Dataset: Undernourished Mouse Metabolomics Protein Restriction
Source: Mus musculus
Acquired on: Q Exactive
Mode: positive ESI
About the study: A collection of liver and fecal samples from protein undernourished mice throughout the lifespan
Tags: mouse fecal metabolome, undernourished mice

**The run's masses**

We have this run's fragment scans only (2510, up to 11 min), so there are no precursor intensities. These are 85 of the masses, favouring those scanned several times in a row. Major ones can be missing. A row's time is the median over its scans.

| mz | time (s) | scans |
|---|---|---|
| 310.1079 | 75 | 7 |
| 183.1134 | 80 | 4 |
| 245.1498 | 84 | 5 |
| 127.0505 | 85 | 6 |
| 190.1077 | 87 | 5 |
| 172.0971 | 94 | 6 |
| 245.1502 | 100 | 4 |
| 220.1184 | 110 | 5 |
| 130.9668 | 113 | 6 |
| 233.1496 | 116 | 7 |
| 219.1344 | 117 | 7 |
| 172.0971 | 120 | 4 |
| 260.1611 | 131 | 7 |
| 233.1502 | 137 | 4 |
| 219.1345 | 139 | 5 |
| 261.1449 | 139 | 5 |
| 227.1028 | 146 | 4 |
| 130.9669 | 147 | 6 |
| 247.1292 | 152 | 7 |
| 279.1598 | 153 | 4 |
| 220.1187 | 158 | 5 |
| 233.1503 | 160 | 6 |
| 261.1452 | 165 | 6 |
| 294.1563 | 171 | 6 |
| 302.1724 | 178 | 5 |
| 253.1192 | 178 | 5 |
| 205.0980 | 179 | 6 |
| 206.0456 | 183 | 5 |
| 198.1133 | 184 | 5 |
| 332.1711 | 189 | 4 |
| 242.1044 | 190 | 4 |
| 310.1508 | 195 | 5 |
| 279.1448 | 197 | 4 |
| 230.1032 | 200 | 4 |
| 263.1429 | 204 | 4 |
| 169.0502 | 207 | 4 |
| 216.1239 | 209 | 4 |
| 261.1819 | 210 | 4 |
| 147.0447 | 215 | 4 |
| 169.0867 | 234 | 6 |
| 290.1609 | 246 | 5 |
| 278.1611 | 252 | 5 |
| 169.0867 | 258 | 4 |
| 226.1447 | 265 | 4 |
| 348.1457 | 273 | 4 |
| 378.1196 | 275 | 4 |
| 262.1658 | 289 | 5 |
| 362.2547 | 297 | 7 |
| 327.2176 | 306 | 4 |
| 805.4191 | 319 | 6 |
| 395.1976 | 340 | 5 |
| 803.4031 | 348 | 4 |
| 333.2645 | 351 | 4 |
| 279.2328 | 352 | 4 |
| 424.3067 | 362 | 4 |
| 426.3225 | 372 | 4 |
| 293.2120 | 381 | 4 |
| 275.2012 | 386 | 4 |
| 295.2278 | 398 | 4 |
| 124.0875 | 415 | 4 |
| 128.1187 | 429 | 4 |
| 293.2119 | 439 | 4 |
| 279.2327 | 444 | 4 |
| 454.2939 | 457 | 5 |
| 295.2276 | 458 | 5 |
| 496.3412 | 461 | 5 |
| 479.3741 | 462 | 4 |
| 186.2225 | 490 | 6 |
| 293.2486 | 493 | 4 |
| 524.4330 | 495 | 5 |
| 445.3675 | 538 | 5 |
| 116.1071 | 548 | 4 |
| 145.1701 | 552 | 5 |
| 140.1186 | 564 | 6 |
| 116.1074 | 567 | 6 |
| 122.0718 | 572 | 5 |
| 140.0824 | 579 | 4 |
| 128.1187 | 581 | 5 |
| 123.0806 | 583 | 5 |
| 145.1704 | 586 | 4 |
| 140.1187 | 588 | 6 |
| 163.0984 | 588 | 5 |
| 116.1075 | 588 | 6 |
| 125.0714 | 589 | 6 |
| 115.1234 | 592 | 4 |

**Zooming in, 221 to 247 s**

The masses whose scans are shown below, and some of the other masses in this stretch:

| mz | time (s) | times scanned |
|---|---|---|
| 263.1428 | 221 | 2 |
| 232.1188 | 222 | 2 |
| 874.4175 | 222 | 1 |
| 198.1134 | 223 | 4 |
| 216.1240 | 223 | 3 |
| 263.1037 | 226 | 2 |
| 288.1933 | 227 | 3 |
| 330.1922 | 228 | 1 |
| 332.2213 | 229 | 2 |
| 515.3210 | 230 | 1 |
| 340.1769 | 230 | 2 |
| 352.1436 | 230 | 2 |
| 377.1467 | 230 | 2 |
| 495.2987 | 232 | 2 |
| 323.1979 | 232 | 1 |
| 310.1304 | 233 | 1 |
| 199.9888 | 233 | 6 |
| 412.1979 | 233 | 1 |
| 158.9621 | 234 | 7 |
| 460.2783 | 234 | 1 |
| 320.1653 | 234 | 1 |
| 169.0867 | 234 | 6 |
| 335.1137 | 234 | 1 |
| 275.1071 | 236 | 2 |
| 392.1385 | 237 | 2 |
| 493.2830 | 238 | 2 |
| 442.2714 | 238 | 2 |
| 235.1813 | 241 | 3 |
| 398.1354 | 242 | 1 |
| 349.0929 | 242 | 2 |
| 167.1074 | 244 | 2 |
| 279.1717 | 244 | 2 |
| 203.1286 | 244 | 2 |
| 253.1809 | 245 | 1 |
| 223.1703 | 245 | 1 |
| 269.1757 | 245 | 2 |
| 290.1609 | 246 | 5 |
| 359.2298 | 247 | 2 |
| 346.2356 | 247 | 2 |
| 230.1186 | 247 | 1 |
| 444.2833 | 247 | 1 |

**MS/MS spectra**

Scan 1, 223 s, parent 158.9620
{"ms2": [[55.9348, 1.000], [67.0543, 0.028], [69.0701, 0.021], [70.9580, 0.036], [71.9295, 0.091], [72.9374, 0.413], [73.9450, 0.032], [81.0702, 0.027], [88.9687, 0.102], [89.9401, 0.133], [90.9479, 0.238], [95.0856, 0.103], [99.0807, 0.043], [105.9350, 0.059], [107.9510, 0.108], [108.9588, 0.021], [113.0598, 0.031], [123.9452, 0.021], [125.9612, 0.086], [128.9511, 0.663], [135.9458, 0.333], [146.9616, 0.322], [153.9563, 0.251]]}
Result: Reads as salt cluster ion.

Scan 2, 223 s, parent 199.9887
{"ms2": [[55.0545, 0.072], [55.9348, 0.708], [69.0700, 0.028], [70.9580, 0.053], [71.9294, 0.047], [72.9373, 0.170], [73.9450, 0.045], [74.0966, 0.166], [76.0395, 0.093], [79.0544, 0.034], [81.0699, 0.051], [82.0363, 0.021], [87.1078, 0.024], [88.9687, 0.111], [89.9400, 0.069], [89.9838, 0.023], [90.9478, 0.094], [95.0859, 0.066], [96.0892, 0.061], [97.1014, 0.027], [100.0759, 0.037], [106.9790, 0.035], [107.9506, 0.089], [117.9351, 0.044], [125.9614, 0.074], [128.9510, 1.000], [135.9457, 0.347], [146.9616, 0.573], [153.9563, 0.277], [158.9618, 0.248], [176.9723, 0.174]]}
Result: Reads as inorganic or metal-containing ion.

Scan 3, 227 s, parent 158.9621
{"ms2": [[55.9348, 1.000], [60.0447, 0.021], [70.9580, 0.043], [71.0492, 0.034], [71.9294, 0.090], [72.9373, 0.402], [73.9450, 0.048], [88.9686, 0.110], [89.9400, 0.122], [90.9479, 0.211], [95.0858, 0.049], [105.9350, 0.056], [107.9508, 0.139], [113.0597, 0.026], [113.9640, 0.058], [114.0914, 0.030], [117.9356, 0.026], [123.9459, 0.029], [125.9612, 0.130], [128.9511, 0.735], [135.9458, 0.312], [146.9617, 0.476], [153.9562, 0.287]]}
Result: Reads as salt cluster ion.

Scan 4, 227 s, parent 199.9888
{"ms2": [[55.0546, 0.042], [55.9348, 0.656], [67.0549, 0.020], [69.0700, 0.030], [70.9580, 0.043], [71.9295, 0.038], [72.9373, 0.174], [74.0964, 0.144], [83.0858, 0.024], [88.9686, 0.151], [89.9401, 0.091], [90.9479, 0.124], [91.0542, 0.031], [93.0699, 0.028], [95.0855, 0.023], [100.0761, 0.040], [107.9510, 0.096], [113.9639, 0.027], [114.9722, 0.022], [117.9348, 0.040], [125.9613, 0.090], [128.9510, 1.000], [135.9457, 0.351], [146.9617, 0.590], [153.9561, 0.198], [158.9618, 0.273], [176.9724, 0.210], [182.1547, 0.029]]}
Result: Reads as inorganic or metal-containing ion.

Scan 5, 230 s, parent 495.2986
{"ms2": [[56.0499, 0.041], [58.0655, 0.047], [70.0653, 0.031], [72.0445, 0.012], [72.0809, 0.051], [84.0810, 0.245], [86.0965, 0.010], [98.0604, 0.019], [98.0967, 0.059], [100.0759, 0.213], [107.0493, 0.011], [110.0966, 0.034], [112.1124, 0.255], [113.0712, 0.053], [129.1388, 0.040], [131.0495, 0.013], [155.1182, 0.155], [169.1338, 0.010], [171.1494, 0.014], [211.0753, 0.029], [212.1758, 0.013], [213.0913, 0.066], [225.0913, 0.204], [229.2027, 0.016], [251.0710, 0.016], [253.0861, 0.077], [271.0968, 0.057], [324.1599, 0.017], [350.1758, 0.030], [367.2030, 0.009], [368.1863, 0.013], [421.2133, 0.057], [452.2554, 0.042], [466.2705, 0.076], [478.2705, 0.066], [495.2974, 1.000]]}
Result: Likely formula C28H38N4O4 ([M+H]+, ion C28H39N4O4+). Likely class: Macrolactams.
Peak assignments: 56.0499 C3H6N+; 58.0655 C3H8N+; 70.0653 C4H8N+; 72.0445 C3H6NO+; 72.0809 C4H10N+; 84.0810 C5H10N+; 98.0604 C5H8NO+; 98.0967 C6H12N+; 100.0759 C5H10NO+; 107.0493 C7H7O+; 110.0966 C7H12N+; 112.1124 C7H14N+; 113.0712 C5H9N2O+; 129.1388 C7H17N2+; 131.0495 C9H7O+; 155.1182 C8H15N2O+; 171.1494 C9H19N2O+; 211.0753 C14H11O2+; 212.1758 C11H22N3O+; 213.0913 C14H13O2+; 225.0913 C15H13O2+; 229.2027 C11H25N4O+; 251.0710 C16H11O3+; 253.0861 C16H13O3+; 271.0968 C16H15O4+; 324.1599 C20H22NO3+; 350.1758 C22H24NO3+; 368.1863 C22H26NO4+; 421.2133 C25H29N2O4+ loss of C3H10N2; 452.2554 C26H34N3O4+ loss of C2H5N; 466.2705 C27H36N3O4+ loss of CH3N; 478.2705 C28H36N3O4+ loss of NH3; 495.2974 precursor
Structure candidates for C28H38N4O4 [M+H]+, most likely first: O=C1CC2NCCCNCCCCN(CCCN1)C(=O)CCc1ccc(O)c(c1)Oc1ccc2cc1 (in silico): 0.17; O=C1CC2NCCCNCCCCN(CCCN1)C(=O)C(Cc1ccc(O)cc1)c1cc2ccc1O (in silico): 0.03; none of these: 0.80

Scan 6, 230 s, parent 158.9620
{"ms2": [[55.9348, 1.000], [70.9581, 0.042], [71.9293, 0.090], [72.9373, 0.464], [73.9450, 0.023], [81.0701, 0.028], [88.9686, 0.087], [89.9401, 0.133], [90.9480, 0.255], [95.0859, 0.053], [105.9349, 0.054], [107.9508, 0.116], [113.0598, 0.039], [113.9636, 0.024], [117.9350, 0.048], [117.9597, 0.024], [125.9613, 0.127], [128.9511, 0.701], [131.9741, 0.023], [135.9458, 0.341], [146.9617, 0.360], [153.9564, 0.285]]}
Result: Reads as salt cluster ion.

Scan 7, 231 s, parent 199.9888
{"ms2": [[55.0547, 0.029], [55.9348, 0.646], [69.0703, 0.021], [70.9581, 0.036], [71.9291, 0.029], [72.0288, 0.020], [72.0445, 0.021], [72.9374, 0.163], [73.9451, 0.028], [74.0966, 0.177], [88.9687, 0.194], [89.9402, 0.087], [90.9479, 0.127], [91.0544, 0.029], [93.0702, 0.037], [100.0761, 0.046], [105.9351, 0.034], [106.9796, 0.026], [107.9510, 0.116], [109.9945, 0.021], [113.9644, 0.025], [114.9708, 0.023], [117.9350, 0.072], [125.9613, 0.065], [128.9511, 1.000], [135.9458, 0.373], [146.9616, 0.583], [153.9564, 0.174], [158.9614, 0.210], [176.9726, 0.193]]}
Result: Reads as inorganic or metal-containing ion.

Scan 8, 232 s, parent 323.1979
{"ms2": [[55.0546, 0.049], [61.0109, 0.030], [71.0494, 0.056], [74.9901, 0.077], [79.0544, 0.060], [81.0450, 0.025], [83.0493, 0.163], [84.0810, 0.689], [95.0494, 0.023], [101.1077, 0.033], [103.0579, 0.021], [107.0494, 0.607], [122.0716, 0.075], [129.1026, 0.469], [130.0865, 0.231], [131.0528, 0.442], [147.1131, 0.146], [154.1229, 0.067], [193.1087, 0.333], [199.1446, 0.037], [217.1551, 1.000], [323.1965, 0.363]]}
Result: Likely formula C17H26N2O4 ([M+H]+, ion C17H27N2O4+). Likely class: Carboxylic acids and derivatives.
Peak assignments: 55.0546 C4H7+; 71.0494 C4H7O+; 79.0544 C6H7+; 83.0493 C5H7O+; 84.0810 C5H10N+; 107.0494 C7H7O+; 129.1026 C6H13N2O+; 130.0865 C6H12NO2+; 147.1131 C6H15N2O2+; 154.1229 C9H16NO+; 217.1551 C10H21N2O3+; 323.1965 precursor
Structure candidates for C17H26N2O4 [M+H]+, most likely first: CCCC(=O)NC(CCCCNCc1ccccc1O)C(=O)O (in silico): 0.20; none of these: 0.80

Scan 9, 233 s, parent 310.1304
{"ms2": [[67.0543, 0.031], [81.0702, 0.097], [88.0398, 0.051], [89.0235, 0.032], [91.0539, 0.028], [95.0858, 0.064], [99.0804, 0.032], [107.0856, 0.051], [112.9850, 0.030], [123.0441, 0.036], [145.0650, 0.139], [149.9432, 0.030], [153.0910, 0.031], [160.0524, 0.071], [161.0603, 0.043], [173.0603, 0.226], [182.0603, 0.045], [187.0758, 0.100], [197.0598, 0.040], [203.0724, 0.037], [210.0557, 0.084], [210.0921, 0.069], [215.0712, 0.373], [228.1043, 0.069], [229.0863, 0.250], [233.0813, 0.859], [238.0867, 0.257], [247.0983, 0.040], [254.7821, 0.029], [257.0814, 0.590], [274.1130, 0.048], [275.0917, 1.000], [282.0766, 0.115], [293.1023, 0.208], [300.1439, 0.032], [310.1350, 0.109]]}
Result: Likely calcium adduct ion: CaC12H25NO4Na+.

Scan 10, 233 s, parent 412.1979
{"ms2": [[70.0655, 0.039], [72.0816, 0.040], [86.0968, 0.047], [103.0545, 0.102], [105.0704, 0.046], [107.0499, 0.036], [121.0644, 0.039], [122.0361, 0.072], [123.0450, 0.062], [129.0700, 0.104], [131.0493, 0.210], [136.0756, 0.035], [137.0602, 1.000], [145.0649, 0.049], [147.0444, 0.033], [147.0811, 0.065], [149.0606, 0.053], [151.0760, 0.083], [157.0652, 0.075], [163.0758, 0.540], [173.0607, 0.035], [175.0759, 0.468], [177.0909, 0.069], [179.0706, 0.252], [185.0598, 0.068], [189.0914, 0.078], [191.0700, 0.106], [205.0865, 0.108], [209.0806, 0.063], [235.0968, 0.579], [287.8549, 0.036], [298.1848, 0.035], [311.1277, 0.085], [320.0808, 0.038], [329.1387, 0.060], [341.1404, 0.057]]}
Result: Likely formula C20H26O8 ([M+NH4]+, ion C20H30NO8+).
Peak assignments: 103.0545 C8H7+; 105.0704 C8H9+; 123.0450 C7H7O2+; 129.0700 C10H9+; 131.0493 C9H7O+; 137.0602 C8H9O2+; 145.0649 C10H9O+; 147.0811 C10H11O+; 149.0606 C9H9O2+; 151.0760 C9H11O2+; 157.0652 C11H9O+; 163.0758 C10H11O2+; 175.0759 C11H11O2+; 177.0909 C11H13O2+; 179.0706 C10H11O3+; 185.0598 C12H9O2+; 189.0914 C12H13O2+; 191.0700 C11H11O3+; 205.0865 C12H13O3+; 209.0806 C11H13O4+; 235.0968 C13H15O4+; 311.1277 C19H19O4+; 329.1387 C19H21O5+; 341.1404 C20H21O5+

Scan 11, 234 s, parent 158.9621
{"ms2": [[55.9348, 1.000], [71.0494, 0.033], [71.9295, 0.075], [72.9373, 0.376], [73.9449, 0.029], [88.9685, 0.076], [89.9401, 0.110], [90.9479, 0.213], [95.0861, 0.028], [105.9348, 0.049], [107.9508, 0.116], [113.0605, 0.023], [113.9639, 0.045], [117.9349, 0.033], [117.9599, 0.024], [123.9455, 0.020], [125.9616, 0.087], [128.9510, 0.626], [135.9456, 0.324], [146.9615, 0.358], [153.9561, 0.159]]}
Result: Reads as salt cluster ion.

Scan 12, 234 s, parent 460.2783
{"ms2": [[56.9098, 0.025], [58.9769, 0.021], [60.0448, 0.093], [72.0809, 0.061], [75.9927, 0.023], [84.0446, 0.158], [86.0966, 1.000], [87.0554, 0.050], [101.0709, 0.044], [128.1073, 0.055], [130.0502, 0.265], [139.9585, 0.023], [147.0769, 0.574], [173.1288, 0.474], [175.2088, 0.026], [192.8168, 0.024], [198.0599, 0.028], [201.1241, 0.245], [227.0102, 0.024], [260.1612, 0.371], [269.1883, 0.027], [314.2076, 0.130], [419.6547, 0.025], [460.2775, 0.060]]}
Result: Likely formula C20H37N5O7 ([M+H]+, ion C20H38N5O7+).
Peak assignments: 60.0448 C2H6NO+; 72.0809 C4H10N+; 84.0446 C4H6NO+; 86.0966 C5H12N+; 87.0554 C3H7N2O+; 101.0709 C4H9N2O+; 128.1073 C7H14NO+; 130.0502 C5H8NO3+; 147.0769 C5H11N2O3+; 173.1288 C8H17N2O2+; 201.1241 C9H17N2O3+; 260.1612 C11H22N3O4+; 314.2076 C15H28N3O4+; 460.2775 precursor

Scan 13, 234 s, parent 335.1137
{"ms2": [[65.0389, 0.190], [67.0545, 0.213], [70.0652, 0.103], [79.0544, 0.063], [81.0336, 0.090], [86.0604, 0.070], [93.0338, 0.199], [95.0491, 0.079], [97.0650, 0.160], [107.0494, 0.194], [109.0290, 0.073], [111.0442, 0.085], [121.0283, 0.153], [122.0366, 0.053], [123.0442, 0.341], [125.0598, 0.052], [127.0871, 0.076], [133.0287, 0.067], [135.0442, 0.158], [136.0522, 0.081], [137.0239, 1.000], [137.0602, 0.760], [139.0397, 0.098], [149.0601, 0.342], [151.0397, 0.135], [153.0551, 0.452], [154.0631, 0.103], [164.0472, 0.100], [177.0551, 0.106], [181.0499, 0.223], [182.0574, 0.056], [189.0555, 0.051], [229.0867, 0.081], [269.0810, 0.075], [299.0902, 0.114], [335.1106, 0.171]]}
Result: Formula C17H18O7 ([M+H]+), rings plus double bonds: 9. No structure assigned.
Peak assignments: 65.0389 C5H5+; 67.0545 C5H7+; 79.0544 C6H7+; 81.0336 C5H5O+; 93.0338 C6H5O+; 95.0491 C6H7O+; 97.0650 C6H9O+; 107.0494 C7H7O+; 109.0290 C6H5O2+; 111.0442 C6H7O2+; 121.0283 C7H5O2+; 123.0442 C7H7O2+; 125.0598 C7H9O2+; 133.0287 C8H5O2+; 135.0442 C8H7O2+; 137.0239 C7H5O3+; 137.0602 C8H9O2+; 139.0397 C7H7O3+; 149.0601 C9H9O2+; 151.0397 C8H7O3+; 153.0551 C8H9O3+; 154.0631 C8H10O3+•; 164.0472 C9H8O3+•; 177.0551 C10H9O3+; 181.0499 C9H9O4+; 189.0555 C11H9O3+; 229.0867 C14H13O3+; 269.0810 C16H13O4+; 335.1106 precursor

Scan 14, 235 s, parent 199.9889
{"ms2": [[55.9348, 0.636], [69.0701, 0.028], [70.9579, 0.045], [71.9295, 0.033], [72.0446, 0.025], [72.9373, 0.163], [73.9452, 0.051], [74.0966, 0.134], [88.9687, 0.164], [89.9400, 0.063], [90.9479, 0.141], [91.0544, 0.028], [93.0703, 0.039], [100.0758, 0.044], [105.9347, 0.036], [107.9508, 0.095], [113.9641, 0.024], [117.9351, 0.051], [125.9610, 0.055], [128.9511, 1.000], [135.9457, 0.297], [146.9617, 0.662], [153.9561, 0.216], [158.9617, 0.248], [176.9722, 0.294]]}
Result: Reads as inorganic or metal-containing ion.

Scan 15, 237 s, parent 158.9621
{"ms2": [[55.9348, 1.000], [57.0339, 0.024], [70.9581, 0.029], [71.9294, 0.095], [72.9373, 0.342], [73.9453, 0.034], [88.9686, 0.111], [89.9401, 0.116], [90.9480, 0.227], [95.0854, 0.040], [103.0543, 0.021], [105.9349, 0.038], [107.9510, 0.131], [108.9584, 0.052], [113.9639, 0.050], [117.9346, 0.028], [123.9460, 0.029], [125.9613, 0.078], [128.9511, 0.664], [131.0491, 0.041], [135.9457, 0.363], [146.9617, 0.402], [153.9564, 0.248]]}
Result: Reads as salt cluster ion.

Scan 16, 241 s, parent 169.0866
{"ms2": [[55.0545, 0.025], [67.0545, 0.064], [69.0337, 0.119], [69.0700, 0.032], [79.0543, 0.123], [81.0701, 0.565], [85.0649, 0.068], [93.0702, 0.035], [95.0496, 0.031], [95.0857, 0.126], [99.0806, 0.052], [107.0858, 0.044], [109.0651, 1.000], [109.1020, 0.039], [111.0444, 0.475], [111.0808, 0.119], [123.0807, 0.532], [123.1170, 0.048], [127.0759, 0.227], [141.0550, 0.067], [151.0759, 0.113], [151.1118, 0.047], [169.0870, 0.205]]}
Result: Composition C9H13O3+; not identified further.
Peak assignments: 67.0545 C5H7+; 69.0337 C4H5O+; 79.0543 C6H7+ loss of C3H6O3; 81.0701 C6H9+ loss of C3H4O3; 85.0649 C5H9O+ loss of C4H4O2; 95.0857 C7H11+ loss of C2H2O3; 99.0806 C6H11O+ loss of C3H2O2; 107.0858 C8H11+ loss of CH2O3; 109.0651 C7H9O+ loss of C2H4O2; 111.0444 C6H7O2+ loss of C3H6O; 111.0808 C7H11O+ loss of C2H2O2; 123.0807 C8H11O+ loss of CH2O2; 127.0759 C7H11O2+ loss of C2H2O; 141.0550 C7H9O3+ loss of C2H4; 151.0759 C9H11O2+ loss of H2O; 169.0870 precursor

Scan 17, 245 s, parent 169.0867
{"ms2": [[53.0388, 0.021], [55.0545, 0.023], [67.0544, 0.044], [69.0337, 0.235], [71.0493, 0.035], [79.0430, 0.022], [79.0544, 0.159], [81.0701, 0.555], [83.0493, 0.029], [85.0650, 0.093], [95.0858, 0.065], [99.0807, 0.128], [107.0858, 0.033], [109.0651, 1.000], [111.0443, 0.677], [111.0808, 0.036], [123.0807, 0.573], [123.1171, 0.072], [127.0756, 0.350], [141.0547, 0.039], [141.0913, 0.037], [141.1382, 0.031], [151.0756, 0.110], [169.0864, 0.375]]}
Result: Composition C9H13O3+; not identified further.
Peak assignments: 67.0544 C5H7+; 69.0337 C4H5O+; 79.0544 C6H7+ loss of C3H6O3; 81.0701 C6H9+ loss of C3H4O3; 85.0650 C5H9O+ loss of C4H4O2; 95.0858 C7H11+ loss of C2H2O3; 99.0807 C6H11O+ loss of C3H2O2; 109.0651 C7H9O+ loss of C2H4O2; 111.0443 C6H7O2+ loss of C3H6O; 123.0807 C8H11O+ loss of CH2O2; 127.0756 C7H11O2+ loss of C2H2O; 151.0756 C9H11O2+ loss of H2O; 169.0864 precursor

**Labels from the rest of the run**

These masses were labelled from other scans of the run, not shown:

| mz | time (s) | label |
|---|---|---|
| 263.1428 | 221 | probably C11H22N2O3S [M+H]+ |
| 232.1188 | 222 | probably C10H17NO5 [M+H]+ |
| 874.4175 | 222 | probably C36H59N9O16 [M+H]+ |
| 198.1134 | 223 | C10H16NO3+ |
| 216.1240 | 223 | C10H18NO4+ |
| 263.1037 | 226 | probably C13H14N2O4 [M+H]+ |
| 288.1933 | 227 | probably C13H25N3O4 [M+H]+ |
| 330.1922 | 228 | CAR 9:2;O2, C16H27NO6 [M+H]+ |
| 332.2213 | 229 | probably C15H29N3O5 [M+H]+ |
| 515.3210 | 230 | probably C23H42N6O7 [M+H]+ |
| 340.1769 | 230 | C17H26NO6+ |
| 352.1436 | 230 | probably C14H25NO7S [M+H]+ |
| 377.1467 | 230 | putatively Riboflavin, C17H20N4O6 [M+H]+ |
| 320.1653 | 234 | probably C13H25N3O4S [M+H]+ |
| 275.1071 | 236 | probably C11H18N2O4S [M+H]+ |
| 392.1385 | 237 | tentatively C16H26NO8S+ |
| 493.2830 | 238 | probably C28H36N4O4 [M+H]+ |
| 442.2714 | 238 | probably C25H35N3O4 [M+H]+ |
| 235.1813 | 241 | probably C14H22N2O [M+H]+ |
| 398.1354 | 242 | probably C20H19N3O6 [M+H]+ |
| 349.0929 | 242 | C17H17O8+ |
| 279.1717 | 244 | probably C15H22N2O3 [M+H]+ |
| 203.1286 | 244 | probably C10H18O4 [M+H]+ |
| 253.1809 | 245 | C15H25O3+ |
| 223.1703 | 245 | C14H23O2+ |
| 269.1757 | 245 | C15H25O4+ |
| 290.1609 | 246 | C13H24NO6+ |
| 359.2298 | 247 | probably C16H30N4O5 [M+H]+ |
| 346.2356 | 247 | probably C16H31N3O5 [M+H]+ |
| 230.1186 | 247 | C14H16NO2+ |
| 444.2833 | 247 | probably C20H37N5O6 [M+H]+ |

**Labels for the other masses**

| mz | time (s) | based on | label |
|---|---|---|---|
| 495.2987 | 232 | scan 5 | probably C28H38N4O4 [M+H]+ |
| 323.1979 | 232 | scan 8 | probably C17H26N2O4 [M+H]+ |
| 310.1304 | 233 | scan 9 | probably a calcium adduct ion |
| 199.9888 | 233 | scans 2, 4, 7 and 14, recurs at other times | probably an inorganic or metal-containing ion (perhaps background, or a peak's tail) |
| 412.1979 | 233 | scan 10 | probably C20H26O8 [M+NH4]+ |
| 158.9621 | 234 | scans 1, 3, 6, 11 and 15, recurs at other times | probably a salt cluster ion (perhaps background, or a peak's tail) |
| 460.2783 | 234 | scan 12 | probably C20H37N5O7 [M+H]+ |
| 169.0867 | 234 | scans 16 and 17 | C9H13O3+ |
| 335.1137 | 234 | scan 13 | probably C17H18O7 [M+H]+ |
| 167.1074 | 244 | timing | probably [M+H-2H2O]+ of the molecule that gives 203.1286 (C10H18O4) |

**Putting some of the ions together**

- At 244 s, 2 masses probably come from one molecule, C10H18O4: 203.1286 [M+H]+ and 167.1074 [M+H-2H2O]+.